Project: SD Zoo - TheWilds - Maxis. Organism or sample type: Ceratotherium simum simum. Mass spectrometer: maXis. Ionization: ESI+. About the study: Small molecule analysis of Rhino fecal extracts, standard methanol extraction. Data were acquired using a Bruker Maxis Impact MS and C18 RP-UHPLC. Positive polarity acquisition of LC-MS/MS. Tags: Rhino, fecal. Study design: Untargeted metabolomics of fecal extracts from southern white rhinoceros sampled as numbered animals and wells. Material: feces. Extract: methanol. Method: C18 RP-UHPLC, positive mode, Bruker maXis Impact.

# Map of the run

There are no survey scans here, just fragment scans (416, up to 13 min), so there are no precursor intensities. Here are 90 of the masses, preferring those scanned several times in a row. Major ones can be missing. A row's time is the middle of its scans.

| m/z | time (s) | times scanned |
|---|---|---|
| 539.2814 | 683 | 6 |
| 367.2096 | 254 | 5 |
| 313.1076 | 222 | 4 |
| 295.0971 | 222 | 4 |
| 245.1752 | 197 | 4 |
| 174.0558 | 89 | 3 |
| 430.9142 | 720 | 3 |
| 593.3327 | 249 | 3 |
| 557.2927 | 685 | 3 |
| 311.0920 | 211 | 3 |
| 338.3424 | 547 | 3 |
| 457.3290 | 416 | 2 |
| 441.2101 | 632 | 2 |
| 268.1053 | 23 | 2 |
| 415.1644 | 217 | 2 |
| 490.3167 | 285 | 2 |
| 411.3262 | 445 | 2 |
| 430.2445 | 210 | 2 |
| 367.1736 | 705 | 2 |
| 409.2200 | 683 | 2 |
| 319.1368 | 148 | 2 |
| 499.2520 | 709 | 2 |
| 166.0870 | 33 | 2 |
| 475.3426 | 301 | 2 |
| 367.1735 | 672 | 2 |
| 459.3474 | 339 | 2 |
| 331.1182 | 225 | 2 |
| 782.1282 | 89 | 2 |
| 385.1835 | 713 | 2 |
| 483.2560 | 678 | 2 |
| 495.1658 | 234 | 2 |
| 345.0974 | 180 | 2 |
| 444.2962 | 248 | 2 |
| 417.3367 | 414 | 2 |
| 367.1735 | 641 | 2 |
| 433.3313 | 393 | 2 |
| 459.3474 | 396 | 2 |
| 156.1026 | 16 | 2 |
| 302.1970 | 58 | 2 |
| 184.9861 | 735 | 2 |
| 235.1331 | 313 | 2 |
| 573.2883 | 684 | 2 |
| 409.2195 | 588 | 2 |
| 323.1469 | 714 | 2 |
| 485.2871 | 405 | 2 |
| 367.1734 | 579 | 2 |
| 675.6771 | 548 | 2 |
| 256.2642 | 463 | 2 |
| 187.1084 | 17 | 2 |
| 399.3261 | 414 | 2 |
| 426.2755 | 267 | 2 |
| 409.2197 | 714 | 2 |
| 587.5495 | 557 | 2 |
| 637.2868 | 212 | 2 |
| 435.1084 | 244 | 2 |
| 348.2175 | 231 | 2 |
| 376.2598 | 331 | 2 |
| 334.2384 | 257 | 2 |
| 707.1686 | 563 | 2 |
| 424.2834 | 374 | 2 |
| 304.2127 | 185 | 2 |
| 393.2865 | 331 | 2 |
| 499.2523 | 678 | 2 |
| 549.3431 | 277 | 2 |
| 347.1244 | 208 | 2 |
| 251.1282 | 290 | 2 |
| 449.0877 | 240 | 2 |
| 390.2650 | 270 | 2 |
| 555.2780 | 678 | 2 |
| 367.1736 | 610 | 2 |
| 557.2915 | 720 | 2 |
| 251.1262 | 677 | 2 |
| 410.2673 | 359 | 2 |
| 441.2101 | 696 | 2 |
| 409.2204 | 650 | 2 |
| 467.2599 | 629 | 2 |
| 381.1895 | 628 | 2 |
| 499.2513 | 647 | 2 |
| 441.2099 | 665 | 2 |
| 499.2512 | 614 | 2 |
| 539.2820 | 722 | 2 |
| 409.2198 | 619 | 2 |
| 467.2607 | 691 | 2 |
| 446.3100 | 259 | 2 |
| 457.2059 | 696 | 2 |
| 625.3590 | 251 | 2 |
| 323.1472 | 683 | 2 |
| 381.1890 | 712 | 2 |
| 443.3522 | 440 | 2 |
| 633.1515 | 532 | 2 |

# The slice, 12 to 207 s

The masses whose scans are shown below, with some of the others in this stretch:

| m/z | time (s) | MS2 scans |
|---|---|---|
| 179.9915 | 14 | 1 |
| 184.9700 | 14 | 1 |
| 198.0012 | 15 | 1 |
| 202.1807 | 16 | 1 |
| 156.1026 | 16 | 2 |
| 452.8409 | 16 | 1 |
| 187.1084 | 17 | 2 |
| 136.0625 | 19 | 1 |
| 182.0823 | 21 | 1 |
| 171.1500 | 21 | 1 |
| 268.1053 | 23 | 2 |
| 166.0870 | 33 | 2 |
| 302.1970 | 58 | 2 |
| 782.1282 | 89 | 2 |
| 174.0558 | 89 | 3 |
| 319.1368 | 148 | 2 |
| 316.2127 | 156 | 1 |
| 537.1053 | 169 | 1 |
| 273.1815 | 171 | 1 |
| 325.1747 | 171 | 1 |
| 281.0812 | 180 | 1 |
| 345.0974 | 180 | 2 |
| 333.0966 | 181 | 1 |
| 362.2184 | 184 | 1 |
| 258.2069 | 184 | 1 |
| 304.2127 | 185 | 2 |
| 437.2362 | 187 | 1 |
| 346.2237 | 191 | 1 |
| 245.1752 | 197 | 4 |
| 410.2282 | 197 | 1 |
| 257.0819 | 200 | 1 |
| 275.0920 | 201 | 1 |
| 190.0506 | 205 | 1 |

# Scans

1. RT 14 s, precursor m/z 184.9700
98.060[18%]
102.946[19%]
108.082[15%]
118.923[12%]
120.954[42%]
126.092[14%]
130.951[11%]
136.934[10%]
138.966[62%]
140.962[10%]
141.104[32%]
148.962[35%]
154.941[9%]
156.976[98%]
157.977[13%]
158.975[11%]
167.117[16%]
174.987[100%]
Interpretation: Reads as inorganic or metal-containing ion.

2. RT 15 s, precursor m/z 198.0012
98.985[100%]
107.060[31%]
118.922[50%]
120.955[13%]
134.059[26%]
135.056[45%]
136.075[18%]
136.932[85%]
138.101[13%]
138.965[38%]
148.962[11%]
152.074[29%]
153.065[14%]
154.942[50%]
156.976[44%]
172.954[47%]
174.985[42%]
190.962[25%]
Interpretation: Reads as inorganic or metal-containing ion. This scan alone may not settle the call.

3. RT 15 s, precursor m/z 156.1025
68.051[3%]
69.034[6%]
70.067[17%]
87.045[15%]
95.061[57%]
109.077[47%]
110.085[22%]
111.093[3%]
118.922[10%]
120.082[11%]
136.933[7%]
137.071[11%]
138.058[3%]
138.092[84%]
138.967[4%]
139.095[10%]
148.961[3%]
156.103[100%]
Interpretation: Likely formula C8H13NO2 ([M+H]+, ion C8H14NO2+).

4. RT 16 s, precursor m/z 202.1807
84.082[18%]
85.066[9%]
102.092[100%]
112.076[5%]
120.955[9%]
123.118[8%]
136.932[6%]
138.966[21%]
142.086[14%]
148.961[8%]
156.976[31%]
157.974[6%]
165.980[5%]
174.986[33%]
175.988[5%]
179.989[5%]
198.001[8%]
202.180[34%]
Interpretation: [M+H]+ of C11H23NO2; best candidate, uncertain: 4-Hydroxy-1-(2-hydroxyethyl)-2,2,6,6-tetramethylpiperidine, CC1(C)CC(O)CC(C)(C)N1CCO.
Ranked candidates for C11H23NO2 [M+H]+:
4-Hydroxy-1-(2-hydroxyethyl)-2,2,6,6-tetramethylpiperidine, CC1(C)CC(O)CC(C)(C)N1CCO (0.51)
1-(2-hydroxyethyl)-2,2,5,5-tetramethylpiperidin-4-ol, CC1(C)CN(CCO)C(C)(C)CC1O (0.03)
other (0.46)
Assigned peaks:
202.180 C11H24NO2+ (precursor)
123.118 C9H15+
102.092 C5H12NO+
85.066 C5H9O+
84.082 C5H10N+

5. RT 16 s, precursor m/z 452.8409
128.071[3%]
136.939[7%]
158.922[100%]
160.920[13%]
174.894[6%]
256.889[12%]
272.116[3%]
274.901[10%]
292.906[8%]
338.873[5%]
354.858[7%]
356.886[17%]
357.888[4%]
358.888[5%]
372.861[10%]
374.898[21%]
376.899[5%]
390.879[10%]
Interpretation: Reads as inorganic or metal-containing ion.

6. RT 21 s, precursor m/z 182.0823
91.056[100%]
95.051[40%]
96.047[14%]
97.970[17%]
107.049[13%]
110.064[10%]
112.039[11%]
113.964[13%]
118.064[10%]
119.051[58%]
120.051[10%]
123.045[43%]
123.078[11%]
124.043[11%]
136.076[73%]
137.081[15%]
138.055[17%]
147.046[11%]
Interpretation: Likely Tyrosine, NC(Cc1ccc(O)cc1)C(=O)O (C9H11NO3, [M+H]+). Likely class: Carboxylic acids and derivatives.
Ranked candidates for C9H11NO3 [M+H]+:
Tyrosine, NC(Cc1ccc(O)cc1)C(=O)O (0.85)
other (0.15)
Assigned peaks:
147.046 C9H7O2+ loss of H2O + NH3
138.055 C7H8NO2+ loss of C2H4O
136.076 C8H10NO+ tyrosine immonium
119.051 C8H7O+ loss of CH5NO2
112.039 C5H6NO2+ loss of C4H6O
107.049 C7H7O+ hydroxybenzyl
95.051 C6H7O+ loss of C3H5NO2
91.056 C7H7+ benzyl/tropylium

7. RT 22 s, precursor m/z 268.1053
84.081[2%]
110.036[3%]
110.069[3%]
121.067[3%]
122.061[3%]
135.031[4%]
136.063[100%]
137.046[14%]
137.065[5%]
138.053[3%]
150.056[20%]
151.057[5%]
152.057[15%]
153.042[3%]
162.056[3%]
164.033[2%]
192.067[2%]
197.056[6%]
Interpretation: Likely Adenosine, Nc1ncnc2c1ncn2C1OC(CO)C(O)C1O (C10H13N5O4, [M+H]+). Likely class: Purine nucleosides.
Ranked candidates for C10H13N5O4 [M+H]+:
Adenosine, Nc1ncnc2c1ncn2C1OC(CO)C(O)C1O (0.72)
other (0.28)
Assigned peaks:
197.056 C8H9N2O4+ loss of C2H5N3
152.057 C5H6N5O+
150.056 C8H8NO2+
136.063 C5H6N5+ protonated adenine

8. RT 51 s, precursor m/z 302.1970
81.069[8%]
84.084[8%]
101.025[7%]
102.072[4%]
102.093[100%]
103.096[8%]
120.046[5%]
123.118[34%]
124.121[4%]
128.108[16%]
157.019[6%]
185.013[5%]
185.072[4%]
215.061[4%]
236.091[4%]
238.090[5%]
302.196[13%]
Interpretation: [M+H]+ of C15H27NO5; best candidate, uncertain: CC1(C)CC(OC(=O)CCC(=O)O)CC(C)(C)N1CCO. This scan alone may not settle the call.
Ranked candidates for C15H27NO5 [M+H]+:
CC1(C)CC(OC(=O)CCC(=O)O)CC(C)(C)N1CCO (0.52)
CC1(C)CC(O)CC(C)(C)N1CCOC(=O)CCC(=O)O (0.04)
CCON1C(C)(C)CC(OC(=O)CCC(=O)O)CC1(C)C (0.03)
CC(O)N1C(C)(C)CC(OC(=O)CCC(=O)O)CC1(C)C (0.03)
other (0.38)
Assigned peaks:
302.196 C15H28NO5+ (precursor)
128.108 C7H14NO+
123.118 C9H15+
120.046 C7H6NO+
102.093 C5H12NO+
101.025 C4H5O3+
81.069 C6H9+

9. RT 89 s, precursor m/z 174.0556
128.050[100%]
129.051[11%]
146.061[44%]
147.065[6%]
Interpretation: [M+H]+ of C10H7NO2; best candidate, uncertain: 2-quinolinecarboxylic acid, O=C(O)c1ccc2ccccc2n1.
Ranked candidates for C10H7NO2 [M+H]+:
2-quinolinecarboxylic acid, O=C(O)c1ccc2ccccc2n1 (0.64)
other (0.36)
Assigned peaks:
146.061 C9H8NO+ loss of CO
128.050 C9H6N+ loss of CH2O2

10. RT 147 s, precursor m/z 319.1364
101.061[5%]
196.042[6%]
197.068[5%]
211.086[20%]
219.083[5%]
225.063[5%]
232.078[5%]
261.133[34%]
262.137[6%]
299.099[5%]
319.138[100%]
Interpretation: Ion formula probably C12H24NaO8+. This scan alone may not settle the call.
Assigned peaks:
319.138 C12H24NaO8+ (precursor)
225.063 C7H13O8+ loss of C5H11Na
197.068 C6H13O7+
101.061 C5H9O2+

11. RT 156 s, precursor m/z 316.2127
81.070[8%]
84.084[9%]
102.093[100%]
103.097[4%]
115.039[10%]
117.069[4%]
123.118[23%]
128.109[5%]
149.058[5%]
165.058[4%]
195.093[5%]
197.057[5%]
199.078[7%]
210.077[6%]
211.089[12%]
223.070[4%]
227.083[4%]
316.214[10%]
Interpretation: Likely formula C16H29NO5 ([M+H]+, ion C16H30NO5+).
Ranked candidates for C16H29NO5 [M+H]+:
COC(=O)CCC(=O)OCCN1C(C)(C)CC(O)CC1(C)C (0.11)
CC1(C)CC(OC(=O)CCCC(=O)O)CC(C)(C)N1CCO (in silico) (0.03)
COC(=O)CCC(=O)OC1CC(C)(C)N(CCO)C(C)(C)C1 (in silico) (0.03)
other (0.83)
Assigned peaks:
316.214 C16H30NO5+ (precursor)
128.109 C7H14NO+
123.118 C9H15+
115.039 C5H7O3+
102.093 C5H12NO+
81.070 C6H9+

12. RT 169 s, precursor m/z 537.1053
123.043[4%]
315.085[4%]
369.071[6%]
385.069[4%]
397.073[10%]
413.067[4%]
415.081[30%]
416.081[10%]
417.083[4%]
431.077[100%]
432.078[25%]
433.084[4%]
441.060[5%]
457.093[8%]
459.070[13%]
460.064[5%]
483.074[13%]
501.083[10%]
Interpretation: Likely formula C27H20O12 ([M+H]+, ion C27H21O12+).
Assigned peaks:
501.083 C27H17O10+ loss of 2 H2O
483.074 C27H15O9+ loss of 3 H2O
459.070 C25H15O9+ loss of C2H6O3
457.093 C26H17O8+ loss of CH4O4
441.060 C25H13O8+
431.077 C24H15O8+
415.081 C24H15O7+
413.067 C24H13O7+
397.073 C24H13O6+

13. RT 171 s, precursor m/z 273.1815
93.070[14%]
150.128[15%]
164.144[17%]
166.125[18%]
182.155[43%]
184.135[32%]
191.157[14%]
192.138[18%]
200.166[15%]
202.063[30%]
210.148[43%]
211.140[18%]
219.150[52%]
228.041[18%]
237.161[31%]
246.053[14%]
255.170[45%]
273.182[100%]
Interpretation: Ion formula probably C13H25N2O4+.
Assigned peaks:
273.182 C13H25N2O4+ (precursor)
255.170 C13H23N2O3+ loss of H2O
237.161 C13H21N2O2+ loss of 2 H2O
219.150 C13H19N2O+ loss of 3 H2O
210.148 C12H20NO2+ loss of CH5NO2
200.166 C11H22NO2+ loss of C2H3NO2
192.138 C12H18NO+
191.157 C12H19N2+
184.135 C10H18NO2+ loss of C3H7NO2
182.155 C11H20NO+ loss of C2H5NO3
166.125 C10H16NO+
164.144 C11H18N+
150.128 C10H16N+
93.070 C7H9+

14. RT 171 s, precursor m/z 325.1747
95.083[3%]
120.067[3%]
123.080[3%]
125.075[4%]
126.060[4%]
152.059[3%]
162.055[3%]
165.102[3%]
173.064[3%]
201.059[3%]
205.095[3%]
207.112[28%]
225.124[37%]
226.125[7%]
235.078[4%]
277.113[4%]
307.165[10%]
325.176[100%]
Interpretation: Ion formula probably C16H25N2O5+. This scan alone may not settle the call.
Assigned peaks:
325.176 C16H25N2O5+ (precursor)
307.165 C16H23N2O4+ loss of H2O
225.124 C11H17N2O3+
207.112 C11H15N2O2+
165.102 C9H13N2O+
162.055 C9H8NO2+
123.080 C8H11O+
120.067 C4H10NO3+

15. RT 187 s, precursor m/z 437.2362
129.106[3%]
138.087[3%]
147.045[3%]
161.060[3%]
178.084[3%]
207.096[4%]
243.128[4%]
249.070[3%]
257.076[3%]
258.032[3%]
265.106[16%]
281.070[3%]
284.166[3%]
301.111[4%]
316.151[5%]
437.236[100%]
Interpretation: Ion formula C18H38NaO10+; adduct and structure open. This ion alone may not settle the call.

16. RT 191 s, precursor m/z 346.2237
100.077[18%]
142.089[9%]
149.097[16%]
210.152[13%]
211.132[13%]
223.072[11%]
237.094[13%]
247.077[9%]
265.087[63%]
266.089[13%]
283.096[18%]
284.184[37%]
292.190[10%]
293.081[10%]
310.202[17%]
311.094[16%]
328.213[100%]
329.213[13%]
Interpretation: Likely formula C17H31NO6 ([M+H]+, ion C17H32NO6+).

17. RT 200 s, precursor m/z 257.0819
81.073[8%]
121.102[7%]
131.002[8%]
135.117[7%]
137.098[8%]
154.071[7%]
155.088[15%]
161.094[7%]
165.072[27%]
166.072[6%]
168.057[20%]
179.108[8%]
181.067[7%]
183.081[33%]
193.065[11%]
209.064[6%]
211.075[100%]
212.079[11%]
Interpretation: Likely formula C15H12O4 ([M+H]+, ion C15H13O4+).
Ranked candidates for C15H12O4 [M+H]+:
2-pyrano[4,3-c]chromen-9-ylpropanoic acid, CC(C(=O)O)c1ccc2c(c1)C1=COC=CC1=CO2 (0.17)
2-dibenzo-p-dioxin-2-ylpropanoic acid, CC(C(=O)O)c1ccc2c(c1)Oc1ccccc1O2 (0.04)
other (0.79)
Assigned peaks:
211.075 C14H11O2+ loss of CH2O2
193.065 C14H9O+ loss of CH2O2 + H2O
183.081 C13H11O+ loss of C2H2O3
181.067 C13H9O+ loss of C2H4O3
165.072 C13H9+ loss of C2H4O4
155.088 C12H11+

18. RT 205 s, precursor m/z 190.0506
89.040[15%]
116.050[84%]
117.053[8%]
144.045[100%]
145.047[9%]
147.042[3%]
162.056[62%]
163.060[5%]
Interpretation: Likely Kynurenic acid, O=C(O)c1cc(=O)c2ccccc2[nH]1 (C10H7NO3, [M+H]+). Likely class: Quinolines and derivatives.
Ranked candidates for C10H7NO3 [M+H]+:
Kynurenic acid, O=C(O)c1cc(=O)c2ccccc2[nH]1 (0.77)
other (0.23)
Assigned peaks:
162.056 C9H8NO2+ loss of CO
144.045 C9H6NO+ loss of CH2O2
116.050 C8H6N+ loss of C2H2O3
89.040 C7H5+

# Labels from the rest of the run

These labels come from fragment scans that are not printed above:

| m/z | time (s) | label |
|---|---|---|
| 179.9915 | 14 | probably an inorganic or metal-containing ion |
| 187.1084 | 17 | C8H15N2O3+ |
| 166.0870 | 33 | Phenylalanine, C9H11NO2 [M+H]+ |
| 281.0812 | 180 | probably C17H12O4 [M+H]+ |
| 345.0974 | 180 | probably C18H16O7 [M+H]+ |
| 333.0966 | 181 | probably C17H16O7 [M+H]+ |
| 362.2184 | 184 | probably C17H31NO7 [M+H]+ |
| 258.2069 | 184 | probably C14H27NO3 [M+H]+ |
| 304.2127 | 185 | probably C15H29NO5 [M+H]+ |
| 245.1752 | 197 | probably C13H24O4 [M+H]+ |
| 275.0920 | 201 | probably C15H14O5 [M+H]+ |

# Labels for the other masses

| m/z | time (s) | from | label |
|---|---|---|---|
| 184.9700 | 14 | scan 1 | probably an inorganic or metal-containing ion |
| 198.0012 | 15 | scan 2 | probably an inorganic or metal-containing ion |
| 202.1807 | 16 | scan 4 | tentatively 4-Hydroxy-1-(2-hydroxyethyl)-2,2,6,6-tetramethylpiperidine, C11H23NO2 [M+H]+, usually a lab contaminant |
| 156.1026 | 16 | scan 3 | probably C8H13NO2 [M+H]+ |
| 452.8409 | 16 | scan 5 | probably an inorganic or metal-containing ion |
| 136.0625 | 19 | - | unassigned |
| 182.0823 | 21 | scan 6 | likely Tyrosine, C9H11NO3 [M+H]+ |
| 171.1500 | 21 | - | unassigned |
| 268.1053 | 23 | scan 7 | likely Adenosine, C10H13N5O4 [M+H]+ |
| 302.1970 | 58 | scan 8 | tentatively CC1(C)CC(OC(=O)CCC(=O)O)CC(C)(C)N1CCO, C15H27NO5 [M+H]+, usually a lab contaminant |
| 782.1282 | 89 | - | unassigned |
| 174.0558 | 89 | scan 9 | tentatively 2-quinolinecarboxylic acid, C10H7NO2 [M+H]+ |
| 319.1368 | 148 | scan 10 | tentatively C12H24NaO8+ |
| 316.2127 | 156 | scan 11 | probably C16H29NO5 [M+H]+ |
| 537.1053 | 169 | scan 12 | probably C27H20O12 [M+H]+ |
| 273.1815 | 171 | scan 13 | tentatively C13H25N2O4+ |
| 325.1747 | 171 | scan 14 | tentatively C16H25N2O5+ |
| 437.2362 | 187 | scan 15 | probably C18H38NaO10+ |
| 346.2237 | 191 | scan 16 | probably C17H31NO6 [M+H]+ |
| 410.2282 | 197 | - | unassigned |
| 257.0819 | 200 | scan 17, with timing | probably [M+H-H2O]+ of the molecule that gives 275.0920 (C15H14O5) |
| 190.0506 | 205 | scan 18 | likely Kynurenic acid, C10H7NO3 [M+H]+ |

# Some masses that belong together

- At 201 s, 2 masses probably come from one molecule, C15H14O5: 275.0920 [M+H]+ and 257.0819 [M+H-H2O]+.